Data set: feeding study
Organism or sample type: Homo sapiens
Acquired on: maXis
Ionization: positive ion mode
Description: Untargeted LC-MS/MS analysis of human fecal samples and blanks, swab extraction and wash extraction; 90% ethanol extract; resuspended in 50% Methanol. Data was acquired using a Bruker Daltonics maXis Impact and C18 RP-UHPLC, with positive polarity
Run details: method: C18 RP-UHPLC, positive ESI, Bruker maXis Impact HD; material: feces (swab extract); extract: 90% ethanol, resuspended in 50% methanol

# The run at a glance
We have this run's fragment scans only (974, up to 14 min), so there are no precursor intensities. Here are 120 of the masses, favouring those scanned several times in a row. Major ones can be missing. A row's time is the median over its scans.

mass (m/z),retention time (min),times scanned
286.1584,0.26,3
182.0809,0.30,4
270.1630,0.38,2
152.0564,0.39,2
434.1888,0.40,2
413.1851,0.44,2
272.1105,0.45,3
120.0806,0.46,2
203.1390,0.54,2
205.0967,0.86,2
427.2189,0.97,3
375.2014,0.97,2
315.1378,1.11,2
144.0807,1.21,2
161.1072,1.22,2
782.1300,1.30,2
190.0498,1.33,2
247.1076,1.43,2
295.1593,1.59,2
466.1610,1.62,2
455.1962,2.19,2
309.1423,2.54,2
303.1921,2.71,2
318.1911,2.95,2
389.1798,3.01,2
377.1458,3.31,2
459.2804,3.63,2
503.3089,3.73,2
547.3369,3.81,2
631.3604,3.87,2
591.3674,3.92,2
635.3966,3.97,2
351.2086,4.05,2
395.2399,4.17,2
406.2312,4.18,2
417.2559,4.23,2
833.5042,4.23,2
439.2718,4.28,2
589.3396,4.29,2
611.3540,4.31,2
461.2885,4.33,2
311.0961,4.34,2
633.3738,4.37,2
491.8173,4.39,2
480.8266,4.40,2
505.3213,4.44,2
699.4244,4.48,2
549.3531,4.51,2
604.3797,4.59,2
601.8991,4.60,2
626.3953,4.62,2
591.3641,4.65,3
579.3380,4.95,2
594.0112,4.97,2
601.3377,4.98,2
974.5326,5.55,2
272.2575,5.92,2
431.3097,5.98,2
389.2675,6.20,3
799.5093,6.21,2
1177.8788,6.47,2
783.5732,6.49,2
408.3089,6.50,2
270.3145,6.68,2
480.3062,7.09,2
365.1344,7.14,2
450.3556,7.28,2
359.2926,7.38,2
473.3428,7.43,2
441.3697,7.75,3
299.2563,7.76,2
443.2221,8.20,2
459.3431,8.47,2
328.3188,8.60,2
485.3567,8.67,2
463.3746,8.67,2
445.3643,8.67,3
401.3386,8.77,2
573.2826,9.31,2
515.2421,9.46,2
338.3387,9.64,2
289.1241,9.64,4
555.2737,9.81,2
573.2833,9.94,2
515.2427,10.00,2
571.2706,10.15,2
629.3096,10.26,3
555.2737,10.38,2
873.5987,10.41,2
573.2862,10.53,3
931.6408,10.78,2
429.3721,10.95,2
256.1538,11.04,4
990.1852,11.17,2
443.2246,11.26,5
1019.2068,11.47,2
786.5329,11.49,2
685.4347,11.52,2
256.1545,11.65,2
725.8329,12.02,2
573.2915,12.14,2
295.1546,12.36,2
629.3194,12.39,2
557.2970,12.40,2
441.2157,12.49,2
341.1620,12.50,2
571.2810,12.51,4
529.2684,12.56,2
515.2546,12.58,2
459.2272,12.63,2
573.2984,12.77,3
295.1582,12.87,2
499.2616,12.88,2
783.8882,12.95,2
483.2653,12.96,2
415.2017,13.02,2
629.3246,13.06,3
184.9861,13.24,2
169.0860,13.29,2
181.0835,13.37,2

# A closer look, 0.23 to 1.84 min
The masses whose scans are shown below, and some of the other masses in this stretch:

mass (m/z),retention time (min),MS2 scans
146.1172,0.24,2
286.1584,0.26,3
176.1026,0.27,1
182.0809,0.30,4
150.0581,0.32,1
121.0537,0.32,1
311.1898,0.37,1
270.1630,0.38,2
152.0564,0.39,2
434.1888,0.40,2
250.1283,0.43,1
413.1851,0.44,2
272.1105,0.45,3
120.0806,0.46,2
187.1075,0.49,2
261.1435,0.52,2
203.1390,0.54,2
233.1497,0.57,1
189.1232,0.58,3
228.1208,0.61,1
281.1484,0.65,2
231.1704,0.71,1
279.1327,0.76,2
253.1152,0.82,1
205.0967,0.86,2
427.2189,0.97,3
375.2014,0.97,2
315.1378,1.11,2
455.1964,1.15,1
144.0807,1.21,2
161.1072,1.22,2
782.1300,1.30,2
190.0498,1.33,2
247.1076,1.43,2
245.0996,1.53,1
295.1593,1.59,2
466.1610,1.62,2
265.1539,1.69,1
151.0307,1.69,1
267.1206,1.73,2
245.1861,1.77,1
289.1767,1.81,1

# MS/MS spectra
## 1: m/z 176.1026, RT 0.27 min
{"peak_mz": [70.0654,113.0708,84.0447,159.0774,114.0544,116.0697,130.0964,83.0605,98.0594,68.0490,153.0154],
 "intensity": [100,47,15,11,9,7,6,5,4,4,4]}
Formula C6H13N3O3, ion [M+H]+. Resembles Citrulline (NC(=O)NCCCC(N)C(=O)O) but not peak for peak; possibly an isomer.
Fragment ions: 70.0654 C4H8N+; 113.0708 C5H9N2O+; 114.0544 C5H8NO2+; 116.0697 C5H10NO2+

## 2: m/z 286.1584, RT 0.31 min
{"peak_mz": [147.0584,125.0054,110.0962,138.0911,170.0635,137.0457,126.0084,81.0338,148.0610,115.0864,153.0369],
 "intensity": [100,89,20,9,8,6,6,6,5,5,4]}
Likely formula C13H23N3O2S ([M+H]+, ion C13H24N3O2S+). Confidence 0.98.
Structure candidates for C13H23N3O2S [M+H]+, most likely first: CNC(C=O)NCCSCc1ccc(CN(C)C)o1 (0.08); CN(C)Cc1ccc(CSCCNC(=O)N(C)C)o1 (in silico) (0.06); something else (0.86)
Fragment ions: 81.0338 C5H5O+; 110.0962 C7H12N+; 115.0864 C5H11N2O+; 125.0054 C6H5OS+; 138.0911 C8H12NO+; 147.0584 C5H11N2OS+; 153.0369 C8H9OS+; 170.0635 C8H12NOS+

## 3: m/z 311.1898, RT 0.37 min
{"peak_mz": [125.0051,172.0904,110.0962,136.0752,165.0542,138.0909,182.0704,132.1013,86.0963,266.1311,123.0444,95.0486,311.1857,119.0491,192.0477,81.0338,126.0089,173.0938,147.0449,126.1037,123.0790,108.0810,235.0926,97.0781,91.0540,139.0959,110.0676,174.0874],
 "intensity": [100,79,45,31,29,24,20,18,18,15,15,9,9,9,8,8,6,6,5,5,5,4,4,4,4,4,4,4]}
Precursor loses C2H7N to 266.1311. Small ions: 110.0962 C7H12N+, 86.0963 C5H12N+. Often a marker: 86.0963 (leucine or isoleucine immonium); isomers are possible. Candidate ion formulas, none certain: C15H27N4OS+, score 0.09. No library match.

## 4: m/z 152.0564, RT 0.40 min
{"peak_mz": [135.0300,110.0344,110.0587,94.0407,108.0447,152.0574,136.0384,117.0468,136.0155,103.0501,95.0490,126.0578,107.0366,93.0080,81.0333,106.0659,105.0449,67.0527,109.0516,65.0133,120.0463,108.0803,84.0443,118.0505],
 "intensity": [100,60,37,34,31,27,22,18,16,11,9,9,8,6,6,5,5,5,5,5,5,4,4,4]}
Ion formula C5H6N5O+; adduct and structure open. Confidence 1.00.
Fragment ions: 65.0133 C3HN2+; 93.0080 C4HN2O+; 94.0407 C4H4N3+; 109.0516 C4H5N4+; 110.0344 C4H4N3O+; 135.0300 C5H3N4O+; 152.0574 C5H6N5O+ precursor

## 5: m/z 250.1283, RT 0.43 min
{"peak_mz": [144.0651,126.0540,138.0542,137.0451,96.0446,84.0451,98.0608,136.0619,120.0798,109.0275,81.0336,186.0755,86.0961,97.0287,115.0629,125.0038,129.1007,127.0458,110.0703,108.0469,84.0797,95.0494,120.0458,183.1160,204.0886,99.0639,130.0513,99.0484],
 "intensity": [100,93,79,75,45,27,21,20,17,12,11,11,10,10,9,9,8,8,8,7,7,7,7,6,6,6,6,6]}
[M+H]+ of C10H19NO6; best candidate, uncertain: CCOC1OC(CO)C(O)C(O)C1NC(C)=O. Confidence 0.58.
Structure candidates for C10H19NO6 [M+H]+, most likely first: CCOC1OC(CO)C(O)C(O)C1NC(C)=O (0.58); COC1OC(CO)C(O)C(OC)C1NC(C)=O (0.05); something else (0.37)
Fragment ions: 81.0336 C5H5O+; 84.0451 C4H6NO+; 84.0797 C5H10N+; 86.0961 C5H12N+; 95.0494 C6H7O+; 96.0446 C5H6NO+; 97.0287 C5H5O2+; 98.0608 C5H8NO+; 109.0275 C6H5O2+; 120.0798 C8H10N+; 126.0540 C6H8NO2+; 137.0451 C4H9O5+; 138.0542 C7H8NO2+; 144.0651 C6H10NO3+; 186.0755 C8H12NO4+

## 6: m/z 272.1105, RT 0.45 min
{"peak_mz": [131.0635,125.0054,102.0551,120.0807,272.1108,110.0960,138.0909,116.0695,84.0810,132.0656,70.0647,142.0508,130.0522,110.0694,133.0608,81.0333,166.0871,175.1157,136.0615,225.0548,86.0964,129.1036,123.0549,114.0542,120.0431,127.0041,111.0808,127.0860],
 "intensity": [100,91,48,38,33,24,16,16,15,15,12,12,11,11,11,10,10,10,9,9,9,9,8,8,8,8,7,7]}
Comes out with scan 5, and together they fit one molecule, C10H19NO6, as [M+H]+ there and [M+Na]+ here. So this ion is probably C10H19NNaO6+.

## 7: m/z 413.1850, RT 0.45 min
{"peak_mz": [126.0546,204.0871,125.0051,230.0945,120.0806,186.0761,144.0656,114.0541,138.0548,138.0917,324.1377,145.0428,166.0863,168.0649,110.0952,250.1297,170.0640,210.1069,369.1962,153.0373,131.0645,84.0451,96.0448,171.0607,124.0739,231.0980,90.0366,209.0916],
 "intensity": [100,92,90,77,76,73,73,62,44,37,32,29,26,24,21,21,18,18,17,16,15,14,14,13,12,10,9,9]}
Precursor loses CO2 to 369.1962, C8H13NO5 to 210.1069. Small ions: 120.0806 C8H10N+, 84.0451 C4H6NO+. Often a marker: 120.0806 (phenylalanine immonium); isomers are possible. Formula: undetermined. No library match.

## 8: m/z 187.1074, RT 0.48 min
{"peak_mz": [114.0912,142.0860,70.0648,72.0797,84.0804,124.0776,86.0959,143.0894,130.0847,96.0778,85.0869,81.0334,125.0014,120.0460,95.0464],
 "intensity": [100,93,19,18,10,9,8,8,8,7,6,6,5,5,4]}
Likely formula C8H14N2O3 ([M+H]+, ion C8H15N2O3+). Confidence 0.92.
Fragment ions: 70.0648 C4H8N+; 72.0797 C4H10N+; 81.0334 C5H5O+; 84.0804 C5H10N+; 86.0959 C5H12N+; 114.0912 C6H12NO+; 130.0847 C6H12NO2+; 142.0860 C7H12NO2+

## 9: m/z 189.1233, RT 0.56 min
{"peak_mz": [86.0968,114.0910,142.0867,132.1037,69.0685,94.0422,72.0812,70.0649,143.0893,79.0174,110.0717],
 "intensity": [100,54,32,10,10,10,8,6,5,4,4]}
Likely formula C8H16N2O3 ([M+H]+, ion C8H17N2O3+). Confidence 0.91.
Structure candidates for C8H16N2O3 [M+H]+, most likely first: Gly-Leu, CC(C)CC(NC(=O)CN)C(=O)O (0.24); Gly-Ile, CCC(C)C(NC(=O)CN)C(=O)O (0.03); something else (0.73)
Fragment ions: 69.0685 C5H9+; 70.0649 C4H8N+; 72.0812 C4H10N+; 79.0174 C5H3O+; 86.0968 C5H12N+; 114.0910 C6H12NO+; 142.0867 C7H12NO2+

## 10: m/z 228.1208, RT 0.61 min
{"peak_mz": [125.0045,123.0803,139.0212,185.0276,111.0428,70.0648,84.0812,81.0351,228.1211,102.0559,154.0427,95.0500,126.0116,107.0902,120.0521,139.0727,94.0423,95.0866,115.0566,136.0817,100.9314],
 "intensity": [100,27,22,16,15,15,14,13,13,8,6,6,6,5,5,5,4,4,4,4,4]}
Small ions: 102.0559 C4H8NO2+, 84.0812 C5H10N+, 70.0648 C4H8N+. Formula: undetermined. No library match.

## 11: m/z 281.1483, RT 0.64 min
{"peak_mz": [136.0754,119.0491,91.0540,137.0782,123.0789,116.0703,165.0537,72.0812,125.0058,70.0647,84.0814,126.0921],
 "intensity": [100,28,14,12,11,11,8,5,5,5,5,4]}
Ion formula probably C14H21N2O4+. Confidence 0.80.
Fragment ions: 70.0647 C4H8N+; 72.0812 C4H10N+; 84.0814 C5H10N+; 91.0540 C7H7+; 116.0703 C5H10NO2+; 119.0491 C8H7O+; 123.0789 C8H11O+; 126.0921 C7H12NO+; 136.0754 C8H10NO+; 165.0537 C9H9O3+

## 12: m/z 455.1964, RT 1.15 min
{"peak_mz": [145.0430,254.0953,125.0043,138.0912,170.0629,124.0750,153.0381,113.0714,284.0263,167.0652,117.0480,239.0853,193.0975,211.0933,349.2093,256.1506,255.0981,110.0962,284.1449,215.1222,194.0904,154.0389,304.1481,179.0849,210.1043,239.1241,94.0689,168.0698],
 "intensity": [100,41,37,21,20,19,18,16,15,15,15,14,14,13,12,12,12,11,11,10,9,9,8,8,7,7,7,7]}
Ion formula probably C20H31N4O6S+. Confidence 0.68.
Fragment ions: 110.0962 C7H12N+; 113.0714 C5H9N2O+; 117.0480 C4H9N2S+; 124.0750 C7H10NO+; 125.0043 C6H5OS+; 138.0912 C8H12NO+; 145.0430 C5H9N2OS+; 153.0381 C4H9O6+; 167.0652 C4H11N2O5+; 170.0629 C8H12NOS+; 193.0975 C10H13N2O2+; 194.0904 C9H12N3O2+; 210.1043 C10H16N3S+; 215.1222 C10H19N2OS+; 239.1241 C8H19N2O6+; 254.0953 C11H16N3O2S+; 284.1449 C18H22NS+

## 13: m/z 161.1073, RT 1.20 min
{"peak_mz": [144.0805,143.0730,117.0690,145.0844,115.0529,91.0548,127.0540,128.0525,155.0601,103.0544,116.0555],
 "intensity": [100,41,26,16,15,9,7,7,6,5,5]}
Likely Tryptamine, NCCc1c[nH]c2ccccc12 (C10H12N2, [M+H]+). Confidence 0.83.
Structure candidates for C10H12N2 [M+H]+, most likely first: Tryptamine, NCCc1c[nH]c2ccccc12 (0.83); something else (0.17)
Fragment ions: 91.0548 C7H7+; 103.0544 C8H7+; 115.0529 C9H7+; 117.0690 C9H9+; 144.0805 C10H10N+

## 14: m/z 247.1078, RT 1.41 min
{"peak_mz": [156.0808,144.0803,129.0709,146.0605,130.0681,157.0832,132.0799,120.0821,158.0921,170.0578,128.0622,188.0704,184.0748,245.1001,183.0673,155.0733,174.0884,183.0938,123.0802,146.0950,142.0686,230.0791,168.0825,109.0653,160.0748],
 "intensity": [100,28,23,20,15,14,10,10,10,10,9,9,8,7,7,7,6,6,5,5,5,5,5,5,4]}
Likely formula C13H14N2O3 ([M+H]+, ion C13H15N2O3+). Confidence 0.96.
Structure candidates for C13H14N2O3 [M+H]+, most likely first: O=C(O)C1Cc2c([nH]c3ccccc23)C(CO)N1 (0.38); 3-(2-acetyl-1H-indol-3-yl)-2-aminopropanoic acid, CC(=O)c1[nH]c2ccccc2c1CC(N)C(=O)O (0.04); 3-(3-acetylindol-3-yl)-2-aminopropanoic acid, CC(=O)C1(CC(N)C(=O)O)C=Nc2ccccc21 (0.03); something else (0.55)
Fragment ions: 109.0653 C7H9O+; 123.0802 C8H11O+; 132.0799 C9H10N+; 144.0803 C10H10N+; 146.0605 C9H8NO+; 146.0950 C10H12N+; 156.0808 C11H10N+; 160.0748 C10H10NO+; 170.0578 C11H8NO+; 184.0748 C12H10NO+; 188.0704 C11H10NO2+; 230.0791 C13H12NO3+

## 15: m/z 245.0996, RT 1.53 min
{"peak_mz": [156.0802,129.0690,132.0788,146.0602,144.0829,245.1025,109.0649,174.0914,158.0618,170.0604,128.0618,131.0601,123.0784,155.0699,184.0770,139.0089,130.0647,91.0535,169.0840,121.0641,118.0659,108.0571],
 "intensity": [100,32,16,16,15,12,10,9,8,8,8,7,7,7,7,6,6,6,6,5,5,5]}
Formula: undetermined. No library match.

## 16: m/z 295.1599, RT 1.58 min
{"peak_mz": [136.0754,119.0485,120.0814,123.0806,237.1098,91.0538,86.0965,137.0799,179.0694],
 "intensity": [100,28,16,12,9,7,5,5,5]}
Small ions: 91.0538 C7H7+. Candidate ion formulas, none certain: C10H23N4O6+, score 0.11. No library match.

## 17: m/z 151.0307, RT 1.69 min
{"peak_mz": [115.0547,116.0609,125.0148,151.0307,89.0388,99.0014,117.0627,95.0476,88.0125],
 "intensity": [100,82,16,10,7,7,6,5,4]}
Ion formula C9H8Cl+; adduct and structure open. Confidence 0.99.
Fragment ions: 89.0388 C7H5+; 115.0547 C9H7+; 125.0148 C7H6Cl+; 151.0307 C9H8Cl+ precursor

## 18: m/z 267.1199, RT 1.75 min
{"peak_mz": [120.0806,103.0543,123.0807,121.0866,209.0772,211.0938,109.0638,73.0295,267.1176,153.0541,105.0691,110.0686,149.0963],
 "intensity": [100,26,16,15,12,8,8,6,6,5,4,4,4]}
Small ions: 120.0806 C8H10N+, 103.0543 C8H7+, 73.0295 C3H5O2+. Often a marker: 120.0806 (phenylalanine immonium); isomers are possible. Formula: undetermined. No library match.

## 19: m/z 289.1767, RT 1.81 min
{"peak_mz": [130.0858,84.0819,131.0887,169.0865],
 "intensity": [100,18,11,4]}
Likely formula C13H24N2O5 ([M+H]+, ion C13H25N2O5+). Confidence 0.97.
Fragment ions: 84.0819 C5H10N+; 130.0858 C6H12NO2+; 169.0865 C9H13O3+

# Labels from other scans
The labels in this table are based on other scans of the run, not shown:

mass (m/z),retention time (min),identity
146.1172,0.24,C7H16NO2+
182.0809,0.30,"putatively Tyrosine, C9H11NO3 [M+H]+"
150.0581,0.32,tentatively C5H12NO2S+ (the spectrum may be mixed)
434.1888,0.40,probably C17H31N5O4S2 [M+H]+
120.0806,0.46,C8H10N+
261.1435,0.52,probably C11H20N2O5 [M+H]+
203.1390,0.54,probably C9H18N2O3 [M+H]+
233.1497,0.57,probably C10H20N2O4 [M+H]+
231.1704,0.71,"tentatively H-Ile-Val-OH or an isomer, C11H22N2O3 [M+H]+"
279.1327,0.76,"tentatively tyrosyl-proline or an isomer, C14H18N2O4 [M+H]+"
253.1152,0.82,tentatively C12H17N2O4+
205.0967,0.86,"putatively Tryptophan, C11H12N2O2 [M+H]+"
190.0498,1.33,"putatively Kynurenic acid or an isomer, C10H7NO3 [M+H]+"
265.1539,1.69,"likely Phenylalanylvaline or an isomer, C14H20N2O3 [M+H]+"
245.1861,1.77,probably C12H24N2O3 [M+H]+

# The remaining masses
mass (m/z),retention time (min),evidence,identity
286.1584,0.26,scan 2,probably C13H23N3O2S [M+H]+
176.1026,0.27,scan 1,"tentatively Citrulline or an isomer, C6H13N3O3 [M+H]+"
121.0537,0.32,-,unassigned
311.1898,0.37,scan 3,unassigned
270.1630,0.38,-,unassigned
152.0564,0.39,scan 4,C5H6N5O+
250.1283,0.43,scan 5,"tentatively CCOC1OC(CO)C(O)C(O)C1NC(C)=O, C10H19NO6 [M+H]+"
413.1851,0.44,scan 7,unassigned
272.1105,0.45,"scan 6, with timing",probably [M+Na]+ of the molecule that gives 250.1283 (tentatively CCOC1OC(CO)C(O)C(O)C1NC(C)=O)
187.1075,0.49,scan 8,probably C8H14N2O3 [M+H]+
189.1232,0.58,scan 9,probably C8H16N2O3 [M+H]+
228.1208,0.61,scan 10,unassigned
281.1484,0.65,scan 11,tentatively C14H21N2O4+
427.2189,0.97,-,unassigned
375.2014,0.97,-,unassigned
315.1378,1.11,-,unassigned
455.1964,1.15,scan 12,tentatively C20H31N4O6S+
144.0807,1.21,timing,probably [M+H-NH3]+ of the molecule that gives 161.1072 (likely Tryptamine)
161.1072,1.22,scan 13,"likely Tryptamine, C10H12N2 [M+H]+"
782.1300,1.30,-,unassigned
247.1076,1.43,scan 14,probably C13H14N2O3 [M+H]+
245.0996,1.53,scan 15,unassigned
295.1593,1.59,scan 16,unassigned
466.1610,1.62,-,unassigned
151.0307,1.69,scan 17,C9H8Cl+
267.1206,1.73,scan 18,unassigned
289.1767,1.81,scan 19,probably C13H24N2O5 [M+H]+

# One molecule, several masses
- At 0.43 min, 2 masses probably come from one molecule, tentatively CCOC1OC(CO)C(O)C(O)C1NC(C)=O (C10H19NO6): 250.1283 [M+H]+ and 272.1105 [M+Na]+.
- At 1.22 min, 2 masses probably come from one molecule, likely Tryptamine (C10H12N2): 161.1072 [M+H]+ and 144.0807 [M+H-NH3]+.